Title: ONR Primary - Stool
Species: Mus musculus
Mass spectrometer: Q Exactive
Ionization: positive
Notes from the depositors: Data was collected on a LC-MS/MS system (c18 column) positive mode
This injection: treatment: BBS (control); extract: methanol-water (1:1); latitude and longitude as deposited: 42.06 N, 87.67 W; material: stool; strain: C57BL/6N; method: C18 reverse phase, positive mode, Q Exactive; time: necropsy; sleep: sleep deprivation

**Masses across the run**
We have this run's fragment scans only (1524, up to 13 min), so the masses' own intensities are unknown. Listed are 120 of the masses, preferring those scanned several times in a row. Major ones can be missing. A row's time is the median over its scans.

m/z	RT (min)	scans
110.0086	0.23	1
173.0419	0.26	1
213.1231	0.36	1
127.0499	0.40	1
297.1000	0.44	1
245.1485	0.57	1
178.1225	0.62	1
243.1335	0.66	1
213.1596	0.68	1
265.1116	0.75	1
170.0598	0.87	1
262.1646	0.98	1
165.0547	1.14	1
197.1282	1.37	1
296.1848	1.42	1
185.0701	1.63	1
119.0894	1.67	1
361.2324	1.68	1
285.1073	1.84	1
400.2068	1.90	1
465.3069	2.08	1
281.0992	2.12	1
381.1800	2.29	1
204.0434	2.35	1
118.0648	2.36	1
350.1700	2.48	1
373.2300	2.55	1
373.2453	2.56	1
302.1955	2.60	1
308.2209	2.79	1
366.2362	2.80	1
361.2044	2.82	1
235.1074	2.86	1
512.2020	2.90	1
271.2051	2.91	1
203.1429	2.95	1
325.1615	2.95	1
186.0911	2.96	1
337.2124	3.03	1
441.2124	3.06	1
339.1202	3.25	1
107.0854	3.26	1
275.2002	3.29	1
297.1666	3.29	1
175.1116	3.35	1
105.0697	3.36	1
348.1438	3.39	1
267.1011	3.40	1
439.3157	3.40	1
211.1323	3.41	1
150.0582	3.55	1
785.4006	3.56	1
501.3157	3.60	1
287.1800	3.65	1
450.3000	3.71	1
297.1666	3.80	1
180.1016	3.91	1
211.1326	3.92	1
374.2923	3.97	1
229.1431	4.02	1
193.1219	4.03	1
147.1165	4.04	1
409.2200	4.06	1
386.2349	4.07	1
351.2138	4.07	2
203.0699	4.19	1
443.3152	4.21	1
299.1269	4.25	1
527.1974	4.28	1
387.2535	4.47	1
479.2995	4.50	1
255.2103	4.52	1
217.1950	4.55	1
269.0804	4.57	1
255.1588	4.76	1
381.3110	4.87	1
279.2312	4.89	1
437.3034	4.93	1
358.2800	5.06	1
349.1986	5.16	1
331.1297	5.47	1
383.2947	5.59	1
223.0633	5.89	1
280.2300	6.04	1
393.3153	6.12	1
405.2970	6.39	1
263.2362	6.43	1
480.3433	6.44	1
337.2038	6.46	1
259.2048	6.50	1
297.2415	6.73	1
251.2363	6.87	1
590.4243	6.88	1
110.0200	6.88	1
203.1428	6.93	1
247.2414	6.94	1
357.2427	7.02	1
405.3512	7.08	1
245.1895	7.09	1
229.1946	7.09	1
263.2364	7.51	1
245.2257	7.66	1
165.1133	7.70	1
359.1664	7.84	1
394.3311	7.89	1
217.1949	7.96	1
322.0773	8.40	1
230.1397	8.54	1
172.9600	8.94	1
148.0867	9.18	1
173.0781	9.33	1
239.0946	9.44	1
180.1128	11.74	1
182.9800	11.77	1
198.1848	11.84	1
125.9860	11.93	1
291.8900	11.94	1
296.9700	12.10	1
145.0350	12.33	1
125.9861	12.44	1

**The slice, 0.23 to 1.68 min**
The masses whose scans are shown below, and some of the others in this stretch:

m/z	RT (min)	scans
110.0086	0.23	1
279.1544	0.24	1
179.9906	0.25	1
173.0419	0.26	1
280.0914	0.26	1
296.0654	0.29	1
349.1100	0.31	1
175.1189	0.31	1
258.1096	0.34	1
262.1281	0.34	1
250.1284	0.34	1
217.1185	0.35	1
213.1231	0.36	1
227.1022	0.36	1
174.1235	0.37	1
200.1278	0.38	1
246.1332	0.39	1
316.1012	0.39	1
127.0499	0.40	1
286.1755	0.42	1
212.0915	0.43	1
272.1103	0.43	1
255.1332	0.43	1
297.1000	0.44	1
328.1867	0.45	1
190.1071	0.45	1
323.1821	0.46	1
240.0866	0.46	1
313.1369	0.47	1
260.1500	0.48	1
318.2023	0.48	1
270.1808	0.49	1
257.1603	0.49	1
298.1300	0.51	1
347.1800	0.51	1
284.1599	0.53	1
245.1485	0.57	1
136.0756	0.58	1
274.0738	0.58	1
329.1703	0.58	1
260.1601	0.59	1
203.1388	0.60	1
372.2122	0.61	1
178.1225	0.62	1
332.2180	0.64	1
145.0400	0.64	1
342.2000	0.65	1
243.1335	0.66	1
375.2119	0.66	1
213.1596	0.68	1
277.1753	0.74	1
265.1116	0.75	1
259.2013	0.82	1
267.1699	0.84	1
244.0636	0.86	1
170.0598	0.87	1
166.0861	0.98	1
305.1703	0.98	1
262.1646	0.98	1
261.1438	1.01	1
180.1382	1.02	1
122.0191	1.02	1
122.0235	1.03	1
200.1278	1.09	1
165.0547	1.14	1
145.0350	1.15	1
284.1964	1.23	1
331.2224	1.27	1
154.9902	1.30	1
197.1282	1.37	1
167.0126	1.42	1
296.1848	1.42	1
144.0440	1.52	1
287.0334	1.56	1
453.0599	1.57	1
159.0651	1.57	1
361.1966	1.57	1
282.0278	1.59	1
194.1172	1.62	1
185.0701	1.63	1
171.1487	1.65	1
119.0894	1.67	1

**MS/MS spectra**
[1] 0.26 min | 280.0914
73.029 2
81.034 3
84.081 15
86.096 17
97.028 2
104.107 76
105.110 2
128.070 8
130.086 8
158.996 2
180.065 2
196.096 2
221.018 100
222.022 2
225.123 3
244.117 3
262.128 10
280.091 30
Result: Best structure, with high confidence: Glycero-3-phosphocholine, C[N+](C)(C)CCOP(=O)([O-])OCC(O)CO (C8H20NO6P, [M+Na]+). Estimated probability 0.95. Class: Glycerophospholipids.
Possible structures for C8H20NO6P [M+Na]+ (probability): Glycero-3-phosphocholine, C[N+](C)(C)CCOP(=O)([O-])OCC(O)CO: 0.95; not listed: 0.05
Peaks: 280.091: C8H20NNaO6P+ (precursor); 221.018: C5H11NaO6P+ (C3H9N lost); 130.086: C6H12NO2+; 128.070: C6H10NO2+; 104.107: C5H14NO+ choline; 86.096: C5H12N+; 84.081: C5H10N+

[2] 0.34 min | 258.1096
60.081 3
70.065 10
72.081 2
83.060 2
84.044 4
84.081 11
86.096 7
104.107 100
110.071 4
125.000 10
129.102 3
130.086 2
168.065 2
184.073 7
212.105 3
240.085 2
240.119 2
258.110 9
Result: Elutes with scan 1, and together they fit one molecule, C8H20NO6P, as [M+Na]+ there and [M+H]+ here. So this ion is probably C8H21NO6P+.
Peaks: 258.110: C8H21NO6P+ (precursor); 184.073: C5H15NO4P+ (C3H6O2 lost); 125.000: C2H6O4P+; 104.107: C5H14NO+; 86.096: C5H12N+; 84.081: C5H10N+; 84.044: C4H6NO+; 70.065: C4H8N+

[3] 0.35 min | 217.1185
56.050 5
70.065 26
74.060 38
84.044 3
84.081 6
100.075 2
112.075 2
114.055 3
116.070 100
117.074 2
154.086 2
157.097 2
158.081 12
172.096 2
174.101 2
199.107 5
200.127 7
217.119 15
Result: Composition C9H17N2O4+; not identified further. Estimated probability 1.00. Class: Carboxylic acids and derivatives.
Peaks: 217.119: C9H17N2O4+ (precursor); 199.107: C9H15N2O3+ (H2O lost); 158.081: C7H12NO3+ (C2H5NO lost); 116.070: C5H10NO2+; 84.081: C5H10N+; 74.060: C3H8NO+; 70.065: C4H8N+; 56.050: C3H6N+

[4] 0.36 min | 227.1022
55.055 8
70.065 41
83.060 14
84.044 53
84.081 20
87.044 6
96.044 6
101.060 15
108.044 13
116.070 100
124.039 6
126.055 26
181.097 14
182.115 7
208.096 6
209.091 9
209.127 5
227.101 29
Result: Ion C10H15N2O4+, likely [M+H]+ of C10H14N2O4; structure open. Estimated probability 0.82. Class: Carboxylic acids and derivatives.
Peaks: 227.101: C10H15N2O4+ (precursor); 209.091: C10H13N2O3+ (H2O lost); 181.097: C9H13N2O2+ (CH2O2 lost); 126.055: C6H8NO2+; 124.039: C6H6NO2+; 116.070: C5H10NO2+; 108.044: C6H6NO+; 101.060: C5H9O2+; 96.044: C5H6NO+; 87.044: C4H7O2+; 84.081: C5H10N+; 84.044: C4H6NO+; 83.060: C4H7N2+; 70.065: C4H8N+; 55.055: C4H7+

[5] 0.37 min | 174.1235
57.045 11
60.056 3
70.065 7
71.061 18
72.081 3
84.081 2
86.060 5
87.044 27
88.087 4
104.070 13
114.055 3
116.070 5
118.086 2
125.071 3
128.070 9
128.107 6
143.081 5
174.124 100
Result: Ion C7H16N3O2+, likely [M+H]+ of C7H15N3O2; structure open. Estimated probability 0.92. Class: Carboxylic acids and derivatives.
Possible structures for C7H15N3O2 [M+H]+ (probability): CN=C(NC)NCCCC(=O)O (in silico): 0.21; not listed: 0.79
Peaks: 174.124: C7H16N3O2+ (precursor); 143.081: C6H11N2O2+ (CH5N lost); 128.070: C6H10NO2+ (CH6N2 lost); 125.071: C6H9N2O+; 118.086: C5H12NO2+ (C2H4N2 lost); 116.070: C5H10NO2+ (C2H6N2 lost); 114.055: C5H8NO2+ (C2H8N2 lost); 104.070: C4H10NO2+ (C3H6N2 lost); 88.087: C3H10N3+ (C4H6O2 lost); 87.044: C4H7O2+ (C3H9N3 lost); 86.060: C4H8NO+ (C3H8N2O lost); 84.081: C5H10N+ (C2H6N2O2 lost); 72.081: C4H10N+; 71.061: C3H7N2+; 70.065: C4H8N+; 57.045: C2H5N2+

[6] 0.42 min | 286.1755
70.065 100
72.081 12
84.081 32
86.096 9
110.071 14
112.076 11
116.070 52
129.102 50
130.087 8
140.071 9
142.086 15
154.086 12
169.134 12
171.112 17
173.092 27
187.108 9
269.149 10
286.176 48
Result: Ion C13H24N3O4+, likely [M+H]+ of C13H23N3O4; structure open. Estimated probability 0.96.
Possible structures for C13H23N3O4 [M+H]+ (probability): NCCCCCC(=O)NCC(=O)N1CCCC1C(=O)O: 0.17; CC(=O)NC(CCCCN)C(=O)N1CCCC1C(=O)O (in silico): 0.07; not listed: 0.76
Peaks: 286.176: C13H24N3O4+ (precursor); 269.149: C13H21N2O4+ (NH3 lost); 187.108: C8H15N2O3+ (C5H9NO lost); 173.092: C7H13N2O3+; 171.112: C8H15N2O2+; 169.134: C9H17N2O+; 154.086: C8H12NO2+; 142.086: C7H12NO2+; 140.071: C7H10NO2+; 130.087: C6H12NO2+; 129.102: C6H13N2O+; 116.070: C5H10NO2+; 112.076: C6H10NO+; 110.071: C5H8N3+; 86.096: C5H12N+; 84.081: C5H10N+; 72.081: C4H10N+; 70.065: C4H8N+

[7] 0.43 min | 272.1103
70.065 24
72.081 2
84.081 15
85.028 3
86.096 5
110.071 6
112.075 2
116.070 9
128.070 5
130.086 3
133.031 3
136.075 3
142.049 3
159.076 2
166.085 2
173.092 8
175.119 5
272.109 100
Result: Composition C10H19NNaO6+; not identified further. This ion alone may not settle the call. Estimated probability 0.91.
Peaks: 272.109: C10H19NNaO6+ (precursor); 166.085: C9H12NO2+; 142.049: C6H8NO3+; 136.075: C8H10NO+; 130.086: C6H12NO2+; 128.070: C6H10NO2+; 116.070: C5H10NO2+; 112.075: C6H10NO+; 86.096: C5H12N+; 85.028: C4H5O2+; 84.081: C5H10N+; 72.081: C4H10N+; 70.065: C4H8N+

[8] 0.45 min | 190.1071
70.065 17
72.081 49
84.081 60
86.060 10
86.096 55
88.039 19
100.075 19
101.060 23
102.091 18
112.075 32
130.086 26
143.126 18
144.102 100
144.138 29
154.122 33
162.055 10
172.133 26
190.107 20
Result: Composition C8H16NO4+; not identified further. Estimated probability 1.00. Class: Carboxylic acids and derivatives.
Peaks: 190.107: C8H16NO4+ (precursor); 144.102: C7H14NO2+ (CH2O2 lost); 130.086: C6H12NO2+ (C2H4O2 lost); 112.075: C6H10NO+ (C2H6O3 lost); 102.091: C5H12NO+ (C3H4O3 lost); 101.060: C5H9O2+ (C3H7NO2 lost); 100.075: C5H10NO+ (C3H6O3 lost); 88.039: C3H6NO2+; 86.096: C5H12N+; 86.060: C4H8NO+; 84.081: C5H10N+; 72.081: C4H10N+; 70.065: C4H8N+

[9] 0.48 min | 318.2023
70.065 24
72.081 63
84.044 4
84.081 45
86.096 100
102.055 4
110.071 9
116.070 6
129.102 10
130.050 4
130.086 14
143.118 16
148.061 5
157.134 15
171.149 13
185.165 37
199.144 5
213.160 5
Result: Ion C14H28N3O5+, likely [M+H]+ of C14H27N3O5; structure open. Estimated probability 0.96.
Peaks: 213.160: C11H21N2O2+; 199.144: C10H19N2O2+; 185.165: C10H21N2O+; 171.149: C9H19N2O+; 157.134: C8H17N2O+; 148.061: C5H10NO4+; 143.118: C7H15N2O+; 130.086: C6H12NO2+; 129.102: C6H13N2O+; 116.070: C5H10NO2+; 110.071: C5H8N3+; 102.055: C4H8NO2+; 86.096: C5H12N+; 84.081: C5H10N+; 72.081: C4H10N+; 70.065: C4H8N+

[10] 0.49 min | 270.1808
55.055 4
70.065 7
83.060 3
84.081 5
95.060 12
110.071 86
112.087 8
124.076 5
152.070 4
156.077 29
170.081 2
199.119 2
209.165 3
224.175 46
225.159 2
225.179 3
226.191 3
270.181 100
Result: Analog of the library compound (CCCCCC(CC)NC(Cc1cnc[nH]1)C(=O)O); mass difference +1.9793, +O -CH2. Likely C13H23N3O3, observed as [M+H]+. The formula is firmer than the structure.
Peaks: 270.181: C13H24N3O3+ (precursor); 226.191: C12H24N3O+ (CO2 lost); 224.175: C12H22N3O+ (CH2O2 lost); 156.077: C6H10N3O2+; 112.087: C5H10N3+; 110.071: C5H8N3+; 95.060: C5H7N2+; 83.060: C4H7N2+

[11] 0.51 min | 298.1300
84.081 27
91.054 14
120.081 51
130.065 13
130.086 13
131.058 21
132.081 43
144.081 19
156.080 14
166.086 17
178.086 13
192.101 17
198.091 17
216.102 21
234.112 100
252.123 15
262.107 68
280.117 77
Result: Ion C14H20NO6+, likely [M+H]+ of C14H19NO6; structure open. Estimated probability 0.95. Class: Carboxylic acids and derivatives.
Possible structures for C14H19NO6 [M+H]+ (probability): O=C(O)C(Cc1ccccc1)NCC1(O)OCC(O)C1O: 0.24; O=C(O)C(Cc1ccccc1)NCC(=O)C(O)C(O)CO: 0.19; not listed: 0.57
Peaks: 280.117: C14H18NO5+ (H2O lost); 262.107: C14H16NO4+ (2 H2O lost); 252.123: C13H18NO4+ (CH2O2 lost); 234.112: C13H16NO3+ (CH2O2 + H2O lost); 216.102: C13H14NO2+; 198.091: C13H12NO+; 192.101: C11H14NO2+; 178.086: C10H12NO2+; 166.086: C9H12NO2+; 156.080: C11H10N+; 144.081: C10H10N+; 132.081: C9H10N+; 130.086: C6H12NO2+; 130.065: C9H8N+; 120.081: C8H10N+; 91.054: C7H7+; 84.081: C5H10N+

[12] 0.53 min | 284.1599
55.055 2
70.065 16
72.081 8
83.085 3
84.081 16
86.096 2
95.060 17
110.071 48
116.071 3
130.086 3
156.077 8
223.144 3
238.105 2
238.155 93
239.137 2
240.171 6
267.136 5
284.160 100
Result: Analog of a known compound (CCCC(C)NC(Cc1cnc[nH]1)C(=O)O); mass difference +58.0055, +C2H2O2. Ion C13H22N3O4+, neutral C13H21N3O4. The link is tentative.
Peaks: 284.160: C13H22N3O4+ (precursor); 240.171: C12H22N3O2+ (CO2 lost); 238.155: C12H20N3O2+ (CH2O2 lost); 156.077: C6H10N3O2+; 110.071: C5H8N3+; 95.060: C5H7N2+

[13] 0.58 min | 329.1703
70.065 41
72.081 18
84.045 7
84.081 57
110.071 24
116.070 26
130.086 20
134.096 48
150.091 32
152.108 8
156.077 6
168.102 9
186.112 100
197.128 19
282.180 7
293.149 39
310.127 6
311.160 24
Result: Ion C15H25N2O6+, likely [M+H]+ of C15H24N2O6; structure open. Estimated probability 0.94. Class: Carboxylic acids and derivatives.
Peaks: 311.160: C15H23N2O5+ (H2O lost); 293.149: C15H21N2O4+ (2 H2O lost); 197.128: C10H17N2O2+; 186.112: C9H16NO3+; 168.102: C9H14NO2+; 152.108: C9H14NO+; 150.091: C9H12NO+; 134.096: C9H12N+; 130.086: C6H12NO2+; 116.070: C5H10NO2+; 84.081: C5H10N+; 84.045: C4H6NO+; 72.081: C4H10N+; 70.065: C4H8N+

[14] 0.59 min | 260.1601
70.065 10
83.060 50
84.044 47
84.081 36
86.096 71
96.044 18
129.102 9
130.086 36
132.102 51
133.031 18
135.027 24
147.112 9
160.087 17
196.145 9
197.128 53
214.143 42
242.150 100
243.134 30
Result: Ion C11H22N3O4+, likely [M+H]+ of C11H21N3O4; structure open. Estimated probability 0.97. Class: Carboxylic acids and derivatives.
Peaks: 243.134: C11H19N2O4+ (NH3 lost); 242.150: C11H20N3O3+ (H2O lost); 197.128: C10H17N2O2+ (CH5NO2 lost); 196.145: C10H18N3O+ (CH2O2 + H2O lost); 160.087: C9H10N3+; 147.112: C6H15N2O2+; 132.102: C6H14NO2+; 130.086: C6H12NO2+; 129.102: C6H13N2O+; 96.044: C5H6NO+; 86.096: C5H12N+; 84.081: C5H10N+; 84.044: C4H6NO+; 83.060: C4H7N2+; 70.065: C4H8N+

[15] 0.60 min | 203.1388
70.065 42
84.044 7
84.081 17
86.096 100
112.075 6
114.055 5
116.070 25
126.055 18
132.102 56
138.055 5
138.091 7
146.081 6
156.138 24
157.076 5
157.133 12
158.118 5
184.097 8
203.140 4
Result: Ion C9H19N2O3+, likely [M+H]+ of C9H18N2O3; structure open. Estimated probability 0.95. Class: Carboxylic acids and derivatives.
Peaks: 203.140: C9H19N2O3+ (precursor); 158.118: C8H16NO2+ (CH3NO lost); 157.133: C8H17N2O+ (CH2O2 lost); 146.081: C6H12NO3+ (C3H7N lost); 138.091: C8H12NO+; 132.102: C6H14NO2+ (C3H5NO lost); 126.055: C6H8NO2+; 116.070: C5H10NO2+ (C4H9NO lost); 114.055: C5H8NO2+ (C4H11NO lost); 112.075: C6H10NO+ (C3H9NO2 lost); 86.096: C5H12N+; 84.081: C5H10N+; 84.044: C4H6NO+; 70.065: C4H8N+

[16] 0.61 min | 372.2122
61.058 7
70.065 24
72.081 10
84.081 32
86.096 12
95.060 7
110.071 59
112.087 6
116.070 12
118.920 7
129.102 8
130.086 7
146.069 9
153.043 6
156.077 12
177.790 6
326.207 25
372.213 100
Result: Composition C17H30N3O6+; not identified further. Estimated probability 0.95.
Peaks: 372.213: C17H30N3O6+ (precursor); 326.207: C16H28N3O4+ (CH2O2 lost); 156.077: C6H10N3O2+; 130.086: C6H12NO2+; 129.102: C6H13N2O+; 116.070: C5H10NO2+; 112.087: C5H10N3+; 110.071: C5H8N3+; 95.060: C5H7N2+; 86.096: C5H12N+; 84.081: C5H10N+; 72.081: C4H10N+; 70.065: C4H8N+

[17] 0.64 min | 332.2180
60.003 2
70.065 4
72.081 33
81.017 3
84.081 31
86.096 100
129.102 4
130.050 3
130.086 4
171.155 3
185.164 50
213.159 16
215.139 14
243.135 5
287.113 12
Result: Ion C15H30N3O5+, likely [M+H]+ of C15H29N3O5; structure open. Estimated probability 0.96.
Possible structures for C15H29N3O5 [M+H]+ (probability): Leu-Val-Thr, CC(C)CC(N)C(=O)NC(C(=O)NC(C(=O)O)C(C)O)C(C)C: 0.09; Ile-Val-Thr, CCC(C)C(N)C(=O)NC(C(=O)NC(C(=O)O)C(C)O)C(C)C: 0.03; not listed: 0.88
Peaks: 215.139: C10H19N2O3+; 213.159: C11H21N2O2+; 185.164: C10H21N2O+; 129.102: C6H13N2O+; 86.096: C5H12N+; 84.081: C5H10N+; 72.081: C4H10N+; 70.065: C4H8N+

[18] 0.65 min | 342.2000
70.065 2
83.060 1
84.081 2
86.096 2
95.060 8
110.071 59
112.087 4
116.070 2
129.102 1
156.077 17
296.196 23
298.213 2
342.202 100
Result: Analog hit: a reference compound | CCCCCCCCC(=O)NC(Cc1c[nH]cn1)C(=O)O | [M+H]+ | delta +46.0055 | +CH2O2. Likely C16H27N3O5, observed as [M+H]+. Treat the relationship as a lead only.
Peaks: 342.202: C16H28N3O5+ (precursor); 298.213: C15H28N3O3+ (CO2 lost); 296.196: C15H26N3O3+ (CH2O2 lost); 156.077: C6H10N3O2+; 129.102: C6H13N2O+; 116.070: C5H10NO2+; 112.087: C5H10N3+; 110.071: C5H8N3+; 95.060: C5H7N2+; 86.096: C5H12N+; 84.081: C5H10N+; 83.060: C4H7N2+; 70.065: C4H8N+

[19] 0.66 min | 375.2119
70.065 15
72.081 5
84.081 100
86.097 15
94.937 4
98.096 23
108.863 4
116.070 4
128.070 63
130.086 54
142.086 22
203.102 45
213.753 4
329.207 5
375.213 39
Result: Best ion formula, uncertain: C17H31N2O7+. This ion alone may not settle the call. Estimated probability 0.78.
Peaks: 375.213: C17H31N2O7+ (precursor); 329.207: C16H29N2O5+ (CH2O2 lost); 203.102: C8H15N2O4+; 142.086: C7H12NO2+; 130.086: C6H12NO2+; 128.070: C6H10NO2+; 116.070: C5H10NO2+; 98.096: C6H12N+; 86.097: C5H12N+; 84.081: C5H10N+; 72.081: C4H10N+; 70.065: C4H8N+

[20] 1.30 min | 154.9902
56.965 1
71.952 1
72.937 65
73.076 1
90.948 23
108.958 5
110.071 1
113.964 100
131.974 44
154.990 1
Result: Reads as inorganic or metal-containing ion. Estimated probability 0.80.

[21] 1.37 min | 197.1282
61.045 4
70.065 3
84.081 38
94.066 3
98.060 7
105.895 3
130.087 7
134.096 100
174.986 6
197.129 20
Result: [M+H]+ of C10H16N2O2, probably alpha-Amino-1H-pyrrole-1-hexanoic acid, NC(CCCCn1cccc1)C(=O)O. Estimated probability 0.71.
Possible structures for C10H16N2O2 [M+H]+ (probability): alpha-Amino-1H-pyrrole-1-hexanoic acid, NC(CCCCn1cccc1)C(=O)O: 0.71; not listed: 0.29
Peaks: 197.129: C10H17N2O2+ (precursor); 134.096: C9H12N+ (CH5NO2 lost); 130.087: C6H12NO2+ (C4H5N lost); 98.060: C5H8NO+ (C5H9NO lost); 84.081: C5H10N+

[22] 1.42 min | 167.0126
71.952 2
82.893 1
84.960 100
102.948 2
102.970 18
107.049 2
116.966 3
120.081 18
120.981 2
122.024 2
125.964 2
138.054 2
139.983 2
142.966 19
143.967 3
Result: Probably not a sample metabolite as such: calcium adduct ion, CaC5H7N2O2+. Estimated probability 0.86.

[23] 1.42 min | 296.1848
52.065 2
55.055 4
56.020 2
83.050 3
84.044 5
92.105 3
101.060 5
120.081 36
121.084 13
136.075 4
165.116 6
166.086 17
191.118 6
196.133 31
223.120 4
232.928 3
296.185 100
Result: Composition C16H26NO4+; not identified further. This scan alone may not settle the call. Estimated probability 0.90.
Peaks: 296.185: C16H26NO4+ (precursor); 223.120: C12H17NO3+•; 196.133: C11H18NO2+; 166.086: C9H12NO2+; 136.075: C8H10NO+; 120.081: C8H10N+; 101.060: C5H9O2+; 84.044: C4H6NO+; 83.050: C5H7O+; 55.055: C4H7+

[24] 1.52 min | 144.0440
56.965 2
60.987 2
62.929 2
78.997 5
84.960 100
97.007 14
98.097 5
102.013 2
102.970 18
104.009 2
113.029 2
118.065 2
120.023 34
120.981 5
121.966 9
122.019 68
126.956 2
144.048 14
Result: Best ion formula, uncertain: C9H6NO+. This scan alone may not settle the call. Much of the strong signal is not assigned to this ion.

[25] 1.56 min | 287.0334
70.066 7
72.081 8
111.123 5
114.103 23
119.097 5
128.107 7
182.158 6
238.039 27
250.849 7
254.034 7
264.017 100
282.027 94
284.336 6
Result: Fragments with one fitting formula: 72.081 C4H10N+, 70.066 C4H8N+. No confident formula. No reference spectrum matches.

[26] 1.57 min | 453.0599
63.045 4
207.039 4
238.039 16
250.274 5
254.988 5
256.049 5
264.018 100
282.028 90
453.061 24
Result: Candidate ion formulas, none certain: C18H17N2O10S+ 0.39. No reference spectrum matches.

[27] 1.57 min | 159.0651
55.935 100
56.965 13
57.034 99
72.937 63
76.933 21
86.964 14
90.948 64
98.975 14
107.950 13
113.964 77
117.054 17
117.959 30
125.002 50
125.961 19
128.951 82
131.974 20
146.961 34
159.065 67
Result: Best ion formula, uncertain: C7H11O4+. This scan alone may not settle the call. Much of the strong signal is not assigned to this ion.

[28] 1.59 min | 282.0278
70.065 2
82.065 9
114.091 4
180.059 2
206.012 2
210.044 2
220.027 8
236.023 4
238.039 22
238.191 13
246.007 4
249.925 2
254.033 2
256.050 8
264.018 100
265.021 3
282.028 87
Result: Precursor loses H2O to 264.018, CO2 to 238.039. Fragments with one fitting formula: 82.065 C5H8N+. Candidate ion formulas, none certain: C8H14NO6P2+ 0.19. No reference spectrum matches.

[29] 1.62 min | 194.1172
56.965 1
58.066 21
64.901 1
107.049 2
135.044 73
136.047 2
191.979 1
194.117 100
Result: Ion C11H16NO2+, likely [M]+ of C11H16NO2; structure open. Estimated probability 0.88.
Possible structures for C11H16NO2 [M]+ (probability): (4-carboxyphenyl)methyl-trimethylazanium, C[N+](C)(C)Cc1ccc(C(=O)O)cc1: 0.50; (3-carboxyphenyl)methyl-trimethylazanium, C[N+](C)(C)Cc1cccc(C(=O)O)c1: 0.06; not listed: 0.44
Peaks: 194.117: C11H16NO2+ (precursor); 135.044: C8H7O2+ (C3H9N lost); 58.066: C3H8N+

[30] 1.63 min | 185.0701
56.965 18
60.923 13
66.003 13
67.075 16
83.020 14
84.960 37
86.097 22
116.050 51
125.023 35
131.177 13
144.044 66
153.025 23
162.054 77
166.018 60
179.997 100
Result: Fragments with one fitting formula: 116.050 C8H6N+. No confident formula. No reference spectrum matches.

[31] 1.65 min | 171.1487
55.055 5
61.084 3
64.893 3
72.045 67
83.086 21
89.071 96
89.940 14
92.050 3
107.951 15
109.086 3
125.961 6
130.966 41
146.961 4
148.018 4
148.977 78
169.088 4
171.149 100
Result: [M+H]+ of C9H18N2O; best candidate, uncertain: 3-Cyclohexyl-1,1-dimethylurea, CN(C)C(=O)NC1CCCCC1. Estimated probability 0.60.
Possible structures for C9H18N2O [M+H]+ (probability): 3-Cyclohexyl-1,1-dimethylurea, CN(C)C(=O)NC1CCCCC1: 0.60; not listed: 0.40
Peaks: 171.149: C9H19N2O+ (precursor); 89.071: C3H9N2O+ (C6H10 lost); 83.086: C6H11+ (C3H8N2O lost); 72.045: C3H6NO+ (C6H13N lost); 55.055: C4H7+

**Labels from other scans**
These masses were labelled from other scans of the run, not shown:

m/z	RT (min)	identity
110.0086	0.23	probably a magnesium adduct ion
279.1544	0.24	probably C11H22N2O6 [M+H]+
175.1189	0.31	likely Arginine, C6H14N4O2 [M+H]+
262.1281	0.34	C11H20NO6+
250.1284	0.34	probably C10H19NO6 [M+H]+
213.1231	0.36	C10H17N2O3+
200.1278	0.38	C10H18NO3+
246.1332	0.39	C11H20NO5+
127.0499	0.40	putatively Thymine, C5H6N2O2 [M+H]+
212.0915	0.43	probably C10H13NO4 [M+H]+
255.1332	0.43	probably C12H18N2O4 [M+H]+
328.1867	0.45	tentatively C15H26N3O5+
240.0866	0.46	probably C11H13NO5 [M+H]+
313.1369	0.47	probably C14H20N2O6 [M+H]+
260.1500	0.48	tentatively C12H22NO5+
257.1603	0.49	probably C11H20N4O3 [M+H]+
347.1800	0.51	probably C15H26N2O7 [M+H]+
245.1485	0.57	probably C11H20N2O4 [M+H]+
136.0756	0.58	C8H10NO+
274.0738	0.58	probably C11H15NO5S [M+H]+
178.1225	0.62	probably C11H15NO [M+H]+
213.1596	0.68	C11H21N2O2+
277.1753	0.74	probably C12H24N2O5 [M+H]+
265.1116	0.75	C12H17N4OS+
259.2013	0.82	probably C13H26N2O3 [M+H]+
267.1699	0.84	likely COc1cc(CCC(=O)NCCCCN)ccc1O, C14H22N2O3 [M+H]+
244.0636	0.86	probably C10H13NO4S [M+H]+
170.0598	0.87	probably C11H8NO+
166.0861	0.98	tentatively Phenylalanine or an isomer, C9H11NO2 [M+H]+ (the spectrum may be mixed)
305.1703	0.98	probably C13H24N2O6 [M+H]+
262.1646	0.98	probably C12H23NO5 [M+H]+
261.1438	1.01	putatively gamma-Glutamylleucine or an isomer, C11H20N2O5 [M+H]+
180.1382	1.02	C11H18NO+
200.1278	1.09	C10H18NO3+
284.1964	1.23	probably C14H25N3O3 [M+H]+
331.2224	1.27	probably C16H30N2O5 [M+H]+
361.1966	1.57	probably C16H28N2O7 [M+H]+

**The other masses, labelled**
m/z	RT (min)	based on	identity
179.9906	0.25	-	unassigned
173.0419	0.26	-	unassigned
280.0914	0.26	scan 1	Glycero-3-phosphocholine, C8H20NO6P [M+Na]+
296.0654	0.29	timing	probably [M+K]+ of the molecule that gives 280.0914 (Glycero-3-phosphocholine)
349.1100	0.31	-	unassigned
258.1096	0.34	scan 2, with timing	probably [M+H]+ of the molecule that gives 280.0914 (Glycero-3-phosphocholine)
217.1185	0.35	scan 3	C9H17N2O4+
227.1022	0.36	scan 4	probably C10H14N2O4 [M+H]+
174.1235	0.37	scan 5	probably C7H15N3O2 [M+H]+
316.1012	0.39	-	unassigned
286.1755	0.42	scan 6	probably C13H23N3O4 [M+H]+
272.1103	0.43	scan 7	probably C10H19NNaO6+
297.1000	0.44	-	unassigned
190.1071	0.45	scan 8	C8H16NO4+
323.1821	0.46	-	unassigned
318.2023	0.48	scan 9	probably C14H27N3O5 [M+H]+
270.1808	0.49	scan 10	probably C13H23N3O3 [M+H]+
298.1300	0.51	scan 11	probably C14H19NO6 [M+H]+
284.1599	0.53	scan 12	C13H22N3O4+
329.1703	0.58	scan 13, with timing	probably [M+H-H2O]+ of the molecule that gives 347.1800 (C15H26N2O7)
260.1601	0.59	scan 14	probably C11H21N3O4 [M+H]+
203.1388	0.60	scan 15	probably C9H18N2O3 [M+H]+
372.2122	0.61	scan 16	C17H30N3O6+
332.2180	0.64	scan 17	probably C15H29N3O5 [M+H]+
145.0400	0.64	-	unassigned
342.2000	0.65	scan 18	probably C16H27N3O5 [M+H]+
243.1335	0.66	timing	probably [M+H-NH3]+ of the molecule that gives 260.1601 (C11H21N3O4)
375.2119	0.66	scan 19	tentatively C17H31N2O7+
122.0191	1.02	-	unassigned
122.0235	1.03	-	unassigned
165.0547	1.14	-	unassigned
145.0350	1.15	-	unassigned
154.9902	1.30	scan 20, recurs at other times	probably an inorganic or metal-containing ion (perhaps background, or a peak's tail)
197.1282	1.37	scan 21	likely alpha-Amino-1H-pyrrole-1-hexanoic acid, C10H16N2O2 [M+H]+
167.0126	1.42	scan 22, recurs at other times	probably a calcium adduct ion (perhaps background, or a peak's tail)
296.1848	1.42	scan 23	probably C16H26NO4+
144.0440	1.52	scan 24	tentatively C9H6NO+ (the spectrum may be mixed)
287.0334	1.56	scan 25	unassigned
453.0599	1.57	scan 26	unassigned
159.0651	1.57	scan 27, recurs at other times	tentatively C7H11O4+ (the spectrum may be mixed) (perhaps background, or a peak's tail)
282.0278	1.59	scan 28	unassigned
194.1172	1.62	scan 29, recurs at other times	probably C11H16NO2 [M]+ (perhaps background, or a peak's tail)
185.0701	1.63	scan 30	unassigned
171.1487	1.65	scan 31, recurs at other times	tentatively 3-Cyclohexyl-1,1-dimethylurea, C9H18N2O [M+H]+ (perhaps background, or a peak's tail)
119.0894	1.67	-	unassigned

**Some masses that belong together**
- At 0.26 min, 3 masses probably come from one molecule, Glycero-3-phosphocholine (C8H20NO6P): 280.0914 [M+Na]+, 258.1096 [M+H]+ and 296.0654 [M+K]+.
- At 0.51 min, 2 masses probably come from one molecule, C15H26N2O7: 347.1800 [M+H]+ and 329.1703 [M+H-H2O]+.
- At 0.59 min, 2 masses probably come from one molecule, C11H21N3O4: 260.1601 [M+H]+ and 243.1335 [M+H-NH3]+.